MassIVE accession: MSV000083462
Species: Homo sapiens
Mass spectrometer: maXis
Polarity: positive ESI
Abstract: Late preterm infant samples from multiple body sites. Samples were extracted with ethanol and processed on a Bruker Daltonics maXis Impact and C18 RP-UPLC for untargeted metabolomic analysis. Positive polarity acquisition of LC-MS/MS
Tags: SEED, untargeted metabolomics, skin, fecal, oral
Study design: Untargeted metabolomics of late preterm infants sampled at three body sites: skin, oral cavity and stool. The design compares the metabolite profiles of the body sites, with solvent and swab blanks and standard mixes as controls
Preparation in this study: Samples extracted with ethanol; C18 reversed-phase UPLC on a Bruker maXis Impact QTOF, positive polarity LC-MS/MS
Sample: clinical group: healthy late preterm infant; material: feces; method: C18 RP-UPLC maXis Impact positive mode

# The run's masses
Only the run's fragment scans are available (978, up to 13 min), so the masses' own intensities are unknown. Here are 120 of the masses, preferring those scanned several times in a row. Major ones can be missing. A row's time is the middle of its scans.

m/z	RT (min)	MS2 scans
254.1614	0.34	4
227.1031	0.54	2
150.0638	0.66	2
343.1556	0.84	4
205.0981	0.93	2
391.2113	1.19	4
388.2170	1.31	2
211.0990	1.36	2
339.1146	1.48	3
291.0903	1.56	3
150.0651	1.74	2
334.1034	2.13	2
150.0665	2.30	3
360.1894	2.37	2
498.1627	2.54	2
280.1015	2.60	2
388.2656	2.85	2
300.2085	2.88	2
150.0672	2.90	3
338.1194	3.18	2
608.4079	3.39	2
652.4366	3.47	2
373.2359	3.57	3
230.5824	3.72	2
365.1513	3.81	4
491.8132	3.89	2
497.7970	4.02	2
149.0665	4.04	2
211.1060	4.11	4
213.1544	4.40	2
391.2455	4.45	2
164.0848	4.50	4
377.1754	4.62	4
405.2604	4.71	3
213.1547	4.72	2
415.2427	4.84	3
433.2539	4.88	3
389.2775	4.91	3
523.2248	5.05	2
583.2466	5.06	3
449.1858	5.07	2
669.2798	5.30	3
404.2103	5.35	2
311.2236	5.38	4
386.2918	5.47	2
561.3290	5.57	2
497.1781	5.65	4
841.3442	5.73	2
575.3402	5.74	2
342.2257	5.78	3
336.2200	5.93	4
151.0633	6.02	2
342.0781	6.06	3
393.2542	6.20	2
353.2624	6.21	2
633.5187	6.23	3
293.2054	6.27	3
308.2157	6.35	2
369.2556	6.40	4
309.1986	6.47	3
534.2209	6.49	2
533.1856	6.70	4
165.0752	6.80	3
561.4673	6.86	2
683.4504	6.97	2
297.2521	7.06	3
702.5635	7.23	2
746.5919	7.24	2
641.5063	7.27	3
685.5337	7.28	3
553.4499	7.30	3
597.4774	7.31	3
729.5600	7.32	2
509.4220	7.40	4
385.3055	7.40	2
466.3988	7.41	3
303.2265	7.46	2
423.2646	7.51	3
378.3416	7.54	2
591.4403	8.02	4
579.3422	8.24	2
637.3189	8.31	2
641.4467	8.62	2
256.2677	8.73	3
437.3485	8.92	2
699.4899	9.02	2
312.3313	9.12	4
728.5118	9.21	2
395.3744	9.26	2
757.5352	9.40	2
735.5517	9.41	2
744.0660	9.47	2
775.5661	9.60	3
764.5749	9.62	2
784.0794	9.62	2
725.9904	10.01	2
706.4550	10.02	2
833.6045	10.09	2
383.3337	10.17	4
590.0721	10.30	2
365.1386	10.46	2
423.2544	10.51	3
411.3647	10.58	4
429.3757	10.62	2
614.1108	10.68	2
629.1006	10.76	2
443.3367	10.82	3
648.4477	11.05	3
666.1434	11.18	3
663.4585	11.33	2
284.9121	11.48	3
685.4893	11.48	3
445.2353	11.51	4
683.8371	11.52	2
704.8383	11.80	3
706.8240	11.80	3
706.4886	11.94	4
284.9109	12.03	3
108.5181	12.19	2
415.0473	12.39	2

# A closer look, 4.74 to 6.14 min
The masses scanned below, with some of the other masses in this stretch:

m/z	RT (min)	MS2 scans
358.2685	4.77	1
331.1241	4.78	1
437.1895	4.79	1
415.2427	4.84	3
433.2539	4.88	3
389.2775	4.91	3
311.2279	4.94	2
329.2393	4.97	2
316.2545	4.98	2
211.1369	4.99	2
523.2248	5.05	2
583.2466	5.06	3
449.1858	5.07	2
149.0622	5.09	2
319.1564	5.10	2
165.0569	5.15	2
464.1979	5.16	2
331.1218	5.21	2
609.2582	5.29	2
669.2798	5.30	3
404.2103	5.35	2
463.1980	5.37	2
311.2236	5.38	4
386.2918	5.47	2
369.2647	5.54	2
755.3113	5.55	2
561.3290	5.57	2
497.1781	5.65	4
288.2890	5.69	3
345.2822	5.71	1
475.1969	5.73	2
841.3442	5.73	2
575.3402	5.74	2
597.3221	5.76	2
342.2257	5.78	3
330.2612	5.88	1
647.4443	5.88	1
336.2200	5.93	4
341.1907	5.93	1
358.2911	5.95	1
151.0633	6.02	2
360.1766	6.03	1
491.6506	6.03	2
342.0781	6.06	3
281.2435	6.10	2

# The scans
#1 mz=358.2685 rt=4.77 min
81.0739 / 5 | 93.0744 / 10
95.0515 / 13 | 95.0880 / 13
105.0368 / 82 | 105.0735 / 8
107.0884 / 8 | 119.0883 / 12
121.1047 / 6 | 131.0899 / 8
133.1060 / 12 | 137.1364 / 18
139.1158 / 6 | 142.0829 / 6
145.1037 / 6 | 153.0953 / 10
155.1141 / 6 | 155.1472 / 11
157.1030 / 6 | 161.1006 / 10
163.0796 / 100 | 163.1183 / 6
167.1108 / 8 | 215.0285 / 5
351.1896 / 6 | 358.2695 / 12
Fragments with one fitting formula: 95.0880 C7H11+, 95.0515 C6H7O+. Formula: undetermined. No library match.

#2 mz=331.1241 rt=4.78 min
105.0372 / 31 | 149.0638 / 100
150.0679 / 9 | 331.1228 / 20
Ranked ion formulas (unconfirmed): C16H19N4O2S+, score 0.11. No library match.

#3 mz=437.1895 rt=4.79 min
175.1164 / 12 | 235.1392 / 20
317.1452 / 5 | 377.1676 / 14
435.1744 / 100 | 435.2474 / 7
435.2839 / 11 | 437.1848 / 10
Losses from the precursor: C2H4O2 to 377.1676. Ranked ion formulas (unconfirmed): C25H29N2O3S+, score 0.11. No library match.

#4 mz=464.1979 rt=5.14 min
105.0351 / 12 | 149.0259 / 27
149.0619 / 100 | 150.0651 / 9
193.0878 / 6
C23H30NO9+; most likely C23H26O9 as [M+NH4]+. No structure assigned. Likely class: Benzene and substituted derivatives.
Ranked candidates for C23H26O9 [M+NH4]+:
- O=C(OCCOCCOC(=O)c1ccccc1C(=O)OCCOCCO)c1ccccc1 (in silico): 0.23
- not listed: 0.77
Peak formulas, by exact mass:
- 105.0351: C7H5O+
- 149.0259: C8H5O3+
- 149.0619: C9H9O2+
- 193.0878: C11H13O3+

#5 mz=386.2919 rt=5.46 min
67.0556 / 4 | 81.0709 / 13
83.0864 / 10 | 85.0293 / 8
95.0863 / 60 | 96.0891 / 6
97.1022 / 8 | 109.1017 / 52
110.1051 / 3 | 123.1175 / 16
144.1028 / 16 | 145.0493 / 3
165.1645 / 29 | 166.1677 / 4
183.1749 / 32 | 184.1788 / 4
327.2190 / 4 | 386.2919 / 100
C21H40NO5+; most likely C21H39NO5 as [M+H]+. No structure assigned.
Peak formulas, by exact mass:
- 67.0556: C5H7+
- 81.0709: C6H9+
- 83.0864: C6H11+
- 85.0293: C4H5O2+
- 95.0863: C7H11+
- 97.1022: C7H13+
- 109.1017: C8H13+
- 123.1175: C9H15+
- 144.1028: C7H14NO2+
- 145.0493: C6H9O4+
- 165.1645: C12H21+
- 183.1749: C12H23O+
- 327.2190: C18H31O5+
- 386.2919: precursor

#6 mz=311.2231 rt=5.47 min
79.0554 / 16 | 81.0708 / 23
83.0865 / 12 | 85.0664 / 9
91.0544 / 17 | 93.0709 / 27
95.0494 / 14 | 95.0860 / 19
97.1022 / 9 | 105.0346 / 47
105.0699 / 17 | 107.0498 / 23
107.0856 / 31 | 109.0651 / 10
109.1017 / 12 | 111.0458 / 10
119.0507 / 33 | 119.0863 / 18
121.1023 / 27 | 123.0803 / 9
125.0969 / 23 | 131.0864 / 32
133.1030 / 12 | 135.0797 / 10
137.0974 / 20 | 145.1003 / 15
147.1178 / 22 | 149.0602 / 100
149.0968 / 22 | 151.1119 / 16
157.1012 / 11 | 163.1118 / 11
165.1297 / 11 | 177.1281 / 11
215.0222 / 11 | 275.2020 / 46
The ion is C18H31O4+. This scan alone may not settle the call.
Peak formulas, by exact mass:
- 79.0554: C6H7+
- 81.0708: C6H9+
- 83.0865: C6H11+
- 85.0664: C5H9O+
- 91.0544: C7H7+
- 93.0709: C7H9+
- 95.0494: C6H7O+
- 95.0860: C7H11+
- 97.1022: C7H13+
- 105.0346: C7H5O+
- 105.0699: C8H9+
- 107.0498: C7H7O+
- 107.0856: C8H11+
- 109.0651: C7H9O+
- 109.1017: C8H13+
- 111.0458: C6H7O2+
- 119.0507: C8H7O+
- 119.0863: C9H11+
- 121.1023: C9H13+
- 123.0803: C8H11O+
- 125.0969: C8H13O+
- 131.0864: C10H11+
- 133.1030: C10H13+
- 135.0797: C9H11O+
- 137.0974: C9H13O+
- 145.1003: C11H13+
- 147.1178: C11H15+
- 149.0602: C9H9O2+
- 149.0968: C10H13O+
- 151.1119: C10H15O+
- 157.1012: C12H13+
- 163.1118: C11H15O+
- 165.1297: C11H17O+
- 177.1281: C12H17O+
- 275.2020: C18H27O2+

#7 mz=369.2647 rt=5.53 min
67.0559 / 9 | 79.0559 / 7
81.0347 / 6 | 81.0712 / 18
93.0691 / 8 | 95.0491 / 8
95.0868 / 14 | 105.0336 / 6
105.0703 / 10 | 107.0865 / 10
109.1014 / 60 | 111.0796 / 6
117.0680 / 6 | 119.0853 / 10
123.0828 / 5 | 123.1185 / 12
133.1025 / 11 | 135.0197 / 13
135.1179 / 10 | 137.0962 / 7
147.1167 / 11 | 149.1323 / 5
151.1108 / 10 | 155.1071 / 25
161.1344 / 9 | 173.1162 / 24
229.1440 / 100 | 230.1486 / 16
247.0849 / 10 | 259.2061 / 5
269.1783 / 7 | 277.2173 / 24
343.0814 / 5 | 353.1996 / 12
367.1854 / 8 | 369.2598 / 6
C21H37O5+; most likely C21H36O5 as [M+H]+. No structure assigned.
Peak formulas, by exact mass:
- 67.0559: C5H7+
- 79.0559: C6H7+
- 81.0347: C5H5O+
- 81.0712: C6H9+
- 93.0691: C7H9+
- 95.0491: C6H7O+
- 95.0868: C7H11+
- 105.0336: C7H5O+
- 105.0703: C8H9+
- 107.0865: C8H11+
- 109.1014: C8H13+
- 111.0796: C7H11O+
- 119.0853: C9H11+
- 123.0828: C8H11O+
- 123.1185: C9H15+
- 133.1025: C10H13+
- 135.1179: C10H15+
- 137.0962: C9H13O+
- 147.1167: C11H15+
- 149.1323: C11H17+
- 151.1108: C10H15O+
- 155.1071: C9H15O2+
- 161.1344: C12H17+
- 173.1162: C9H17O3+
- 229.1440: C12H21O4+
- 259.2061: C18H27O+
- 269.1783: C15H25O4+
- 277.2173: C18H29O2+

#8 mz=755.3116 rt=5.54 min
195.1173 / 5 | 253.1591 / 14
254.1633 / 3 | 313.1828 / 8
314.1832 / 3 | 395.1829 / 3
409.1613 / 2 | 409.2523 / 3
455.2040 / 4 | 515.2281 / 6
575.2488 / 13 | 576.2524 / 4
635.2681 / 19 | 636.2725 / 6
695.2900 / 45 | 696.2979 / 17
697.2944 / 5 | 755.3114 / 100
Ion formula probably C34H52NaO17+.
Peak formulas, by exact mass:
- 455.2040: C24H32NaO7+
- 575.2488: C28H40NaO11+
- 695.2900: C32H48NaO15+
- 755.3114: precursor

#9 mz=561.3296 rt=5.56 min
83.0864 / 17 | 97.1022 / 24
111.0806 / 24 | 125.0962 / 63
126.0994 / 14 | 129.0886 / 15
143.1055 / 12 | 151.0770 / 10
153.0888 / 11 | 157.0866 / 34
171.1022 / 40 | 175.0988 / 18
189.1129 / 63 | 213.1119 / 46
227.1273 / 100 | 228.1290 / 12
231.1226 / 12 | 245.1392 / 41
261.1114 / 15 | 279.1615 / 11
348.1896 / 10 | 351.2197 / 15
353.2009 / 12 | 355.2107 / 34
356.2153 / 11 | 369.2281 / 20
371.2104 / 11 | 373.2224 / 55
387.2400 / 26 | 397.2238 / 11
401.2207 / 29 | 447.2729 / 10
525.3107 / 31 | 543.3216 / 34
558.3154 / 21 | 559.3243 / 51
Ion formula probably C28H49O11+.
Peak formulas, by exact mass:
- 83.0864: C6H11+
- 97.1022: C7H13+
- 111.0806: C7H11O+
- 125.0962: C8H13O+
- 151.0770: C9H11O2+
- 157.0866: C8H13O3+
- 171.1022: C9H15O3+
- 175.0988: C8H15O4+
- 189.1129: C9H17O4+
- 213.1119: C11H17O4+
- 227.1273: C12H19O4+
- 231.1226: C11H19O5+
- 245.1392: C12H21O5+
- 261.1114: C15H17O4+
- 279.1615: C16H23O4+
- 351.2197: C20H31O5+
- 353.2009: C19H29O6+
- 355.2107: C19H31O6+
- 369.2281: C20H33O6+
- 371.2104: C19H31O7+
- 373.2224: C19H33O7+
- 387.2400: C20H35O7+
- 397.2238: C21H33O7+
- 401.2207: C20H33O8+
- 447.2729: C26H39O6+
- 525.3107: C28H45O9+
- 543.3216: C28H47O10+

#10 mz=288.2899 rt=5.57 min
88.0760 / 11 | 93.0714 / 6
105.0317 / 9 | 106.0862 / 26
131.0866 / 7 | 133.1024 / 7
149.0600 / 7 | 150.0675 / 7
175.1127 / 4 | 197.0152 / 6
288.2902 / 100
Ion formula probably C17H38NO2+.

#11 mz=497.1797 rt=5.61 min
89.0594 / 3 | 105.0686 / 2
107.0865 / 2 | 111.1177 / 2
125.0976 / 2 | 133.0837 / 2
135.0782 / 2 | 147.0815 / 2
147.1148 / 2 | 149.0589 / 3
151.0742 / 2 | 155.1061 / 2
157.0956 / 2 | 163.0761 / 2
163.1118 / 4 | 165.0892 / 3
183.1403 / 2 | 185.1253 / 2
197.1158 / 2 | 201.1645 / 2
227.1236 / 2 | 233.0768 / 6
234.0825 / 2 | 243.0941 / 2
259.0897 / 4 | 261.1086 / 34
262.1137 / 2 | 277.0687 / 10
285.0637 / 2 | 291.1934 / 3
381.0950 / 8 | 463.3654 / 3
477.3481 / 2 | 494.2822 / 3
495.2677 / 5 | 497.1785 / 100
C25H30NaO9+; most likely C25H30O9 as [M+Na]+. No structure assigned. Likely class: Benzene and substituted derivatives. This scan alone may not settle the call.
Peak formulas, by exact mass:
- 89.0594: C4H9O2+
- 107.0865: C8H11+
- 111.1177: C8H15+
- 125.0976: C8H13O+
- 135.0782: C7H12NaO+
- 147.0815: C10H11O+
- 151.0742: C7H12NaO2+
- 163.0761: C10H11O2+
- 165.0892: C8H14NaO2+
- 183.1403: C11H19O2+
- 197.1158: C9H18NaO3+
- 261.1086: C13H18NaO4+
- 277.0687: C12H14NaO6+
- 285.0637: C12H13O8+
- 381.0950: C19H18NaO7+
- 497.1785: precursor

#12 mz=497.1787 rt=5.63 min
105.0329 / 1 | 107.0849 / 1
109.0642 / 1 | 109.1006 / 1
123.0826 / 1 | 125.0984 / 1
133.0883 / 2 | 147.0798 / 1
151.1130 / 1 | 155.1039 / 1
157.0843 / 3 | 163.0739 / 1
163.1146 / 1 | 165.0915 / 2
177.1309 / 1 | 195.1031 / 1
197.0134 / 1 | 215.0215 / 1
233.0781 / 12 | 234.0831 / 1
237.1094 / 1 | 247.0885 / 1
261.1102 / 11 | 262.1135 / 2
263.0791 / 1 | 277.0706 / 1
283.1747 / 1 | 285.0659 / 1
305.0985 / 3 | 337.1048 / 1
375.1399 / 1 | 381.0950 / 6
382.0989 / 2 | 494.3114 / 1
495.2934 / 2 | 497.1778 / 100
Ion formula probably C25H30NaO9+. This scan alone may not settle the call.
Peak formulas, by exact mass:
- 123.0826: C8H11O+
- 125.0984: C8H13O+
- 133.0883: C6H13O3+
- 151.1130: C10H15O+
- 155.1039: C7H16NaO2+
- 157.0843: C6H14NaO3+
- 163.0739: C8H12NaO2+
- 163.1146: C11H15O+
- 195.1031: C11H15O3+
- 215.0215: C8H7O7+
- 233.0781: C11H14NaO4+
- 237.1094: C11H18NaO4+
- 261.1102: C13H18NaO4+
- 263.0791: C10H15O8+
- 305.0985: C14H18NaO6+
- 337.1048: C18H18NaO5+
- 375.1399: C18H24NaO7+
- 381.0950: C19H18NaO7+
- 497.1778: precursor

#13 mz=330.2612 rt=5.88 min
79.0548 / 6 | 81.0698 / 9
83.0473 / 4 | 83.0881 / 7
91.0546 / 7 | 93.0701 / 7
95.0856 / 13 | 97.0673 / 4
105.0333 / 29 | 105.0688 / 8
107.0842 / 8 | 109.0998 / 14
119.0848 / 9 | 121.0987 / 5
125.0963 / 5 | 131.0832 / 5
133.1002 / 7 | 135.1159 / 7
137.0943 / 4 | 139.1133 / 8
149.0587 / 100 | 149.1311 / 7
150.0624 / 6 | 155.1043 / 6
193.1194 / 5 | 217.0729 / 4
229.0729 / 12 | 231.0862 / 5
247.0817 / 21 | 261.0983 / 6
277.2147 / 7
Ion formula probably C18H36NO4+. This scan alone may not settle the call.

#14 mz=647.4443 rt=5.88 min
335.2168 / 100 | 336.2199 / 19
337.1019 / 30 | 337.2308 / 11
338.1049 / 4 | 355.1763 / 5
The ion is C36H64NaO8+.

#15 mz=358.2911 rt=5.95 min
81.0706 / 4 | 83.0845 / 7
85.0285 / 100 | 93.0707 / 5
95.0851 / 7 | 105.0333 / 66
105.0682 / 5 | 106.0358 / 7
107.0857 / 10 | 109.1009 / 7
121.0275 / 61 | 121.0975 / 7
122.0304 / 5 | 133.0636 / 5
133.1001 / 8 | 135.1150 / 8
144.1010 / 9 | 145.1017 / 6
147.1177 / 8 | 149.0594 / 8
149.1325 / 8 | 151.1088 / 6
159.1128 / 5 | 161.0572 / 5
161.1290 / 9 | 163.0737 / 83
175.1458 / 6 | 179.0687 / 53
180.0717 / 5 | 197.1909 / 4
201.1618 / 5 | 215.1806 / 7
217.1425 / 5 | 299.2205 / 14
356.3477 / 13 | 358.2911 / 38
The ion is C20H40NO4+. Likely class: Fatty Acyls. This scan alone may not settle the call.
Peak formulas, by exact mass:
- 81.0706: C6H9+
- 83.0845: C6H11+
- 85.0285: C4H5O2+
- 93.0707: C7H9+
- 95.0851: C7H11+
- 105.0333: C7H5O+
- 107.0857: C8H11+
- 109.1009: C8H13+
- 121.0275: C7H5O2+
- 133.1001: C10H13+
- 144.1010: C7H14NO2+
- 145.1017: C11H13+
- 147.1177: C11H15+
- 149.0594: C9H9O2+
- 149.1325: C11H17+
- 197.1909: C13H25O+
- 217.1425: C11H21O4+
- 299.2205: C17H31O4+

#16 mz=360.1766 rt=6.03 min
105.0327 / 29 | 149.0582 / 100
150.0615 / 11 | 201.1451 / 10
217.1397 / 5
The ion is C20H26NO5+. This scan alone may not settle the call. Much of the strong signal is not assigned to this ion.

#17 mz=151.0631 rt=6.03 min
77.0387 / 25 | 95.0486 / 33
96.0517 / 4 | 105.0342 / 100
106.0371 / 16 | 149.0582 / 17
C6H7N4O+; most likely C6H6N4O as [M+H]+. No structure assigned. This scan alone may not settle the call.

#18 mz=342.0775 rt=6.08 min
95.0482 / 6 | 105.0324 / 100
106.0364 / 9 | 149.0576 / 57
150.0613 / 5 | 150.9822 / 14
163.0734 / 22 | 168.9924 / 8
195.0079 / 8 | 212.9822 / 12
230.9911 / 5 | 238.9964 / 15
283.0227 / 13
Probably not a sample metabolite as such: calcium adduct ion, CaC17H19N2OCl+.

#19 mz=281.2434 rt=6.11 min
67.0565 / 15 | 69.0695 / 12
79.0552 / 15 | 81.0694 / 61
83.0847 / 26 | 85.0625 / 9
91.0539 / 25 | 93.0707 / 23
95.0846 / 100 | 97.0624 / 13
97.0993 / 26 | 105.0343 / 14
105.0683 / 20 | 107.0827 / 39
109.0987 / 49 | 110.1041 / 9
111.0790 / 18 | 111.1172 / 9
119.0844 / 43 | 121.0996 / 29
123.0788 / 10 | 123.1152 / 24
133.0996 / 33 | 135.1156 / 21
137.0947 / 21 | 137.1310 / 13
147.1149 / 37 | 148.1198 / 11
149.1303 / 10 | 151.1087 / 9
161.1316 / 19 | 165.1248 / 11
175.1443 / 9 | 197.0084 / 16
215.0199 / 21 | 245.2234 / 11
Losses from the precursor: 2 H2O to 245.2234. Fragments with one fitting formula: 83.0847 C6H11+, 69.0695 C5H9+, 67.0565 C5H7+. Formula: undetermined. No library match.

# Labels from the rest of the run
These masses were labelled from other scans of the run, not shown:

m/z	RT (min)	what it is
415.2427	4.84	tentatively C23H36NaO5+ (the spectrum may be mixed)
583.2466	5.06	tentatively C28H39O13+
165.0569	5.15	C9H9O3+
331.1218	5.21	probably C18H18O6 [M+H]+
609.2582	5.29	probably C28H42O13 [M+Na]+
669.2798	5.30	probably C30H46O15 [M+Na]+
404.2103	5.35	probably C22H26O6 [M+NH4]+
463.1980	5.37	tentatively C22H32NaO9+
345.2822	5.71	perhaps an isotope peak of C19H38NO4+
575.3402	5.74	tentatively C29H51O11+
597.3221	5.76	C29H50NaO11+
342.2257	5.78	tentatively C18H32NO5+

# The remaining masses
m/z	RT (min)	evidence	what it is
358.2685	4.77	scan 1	unassigned
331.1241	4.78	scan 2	unassigned
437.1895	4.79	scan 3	unassigned
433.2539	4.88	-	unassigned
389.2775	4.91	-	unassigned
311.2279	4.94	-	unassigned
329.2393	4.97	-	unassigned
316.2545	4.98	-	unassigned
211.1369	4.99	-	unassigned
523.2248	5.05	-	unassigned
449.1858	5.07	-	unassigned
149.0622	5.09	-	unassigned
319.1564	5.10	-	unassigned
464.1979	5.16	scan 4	probably C23H26O9 [M+NH4]+
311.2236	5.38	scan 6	probably C18H31O4+
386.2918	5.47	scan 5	probably C21H39NO5 [M+H]+
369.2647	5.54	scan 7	probably C21H36O5 [M+H]+
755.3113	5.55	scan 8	tentatively C34H52NaO17+
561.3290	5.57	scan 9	tentatively C28H49O11+
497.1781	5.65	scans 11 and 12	probably C25H30O9 [M+Na]+
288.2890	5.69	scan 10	tentatively C17H38NO2+
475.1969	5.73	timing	probably [M+H]+ of the molecule that gives 497.1781 (C25H30O9)
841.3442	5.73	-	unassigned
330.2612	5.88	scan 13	tentatively C18H36NO4+
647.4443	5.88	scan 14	probably C36H64NaO8+
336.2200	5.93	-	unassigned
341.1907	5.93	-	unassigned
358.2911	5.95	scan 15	probably C20H40NO4+
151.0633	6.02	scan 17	probably C6H6N4O [M+H]+
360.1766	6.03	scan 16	probably C20H26NO5+ (the spectrum may be mixed)
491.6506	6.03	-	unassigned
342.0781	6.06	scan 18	probably a calcium adduct ion
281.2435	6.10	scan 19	unassigned

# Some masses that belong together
- At 5.65 min, 2 masses probably come from one molecule, C25H30O9: 497.1781 [M+Na]+ and 475.1969 [M+H]+.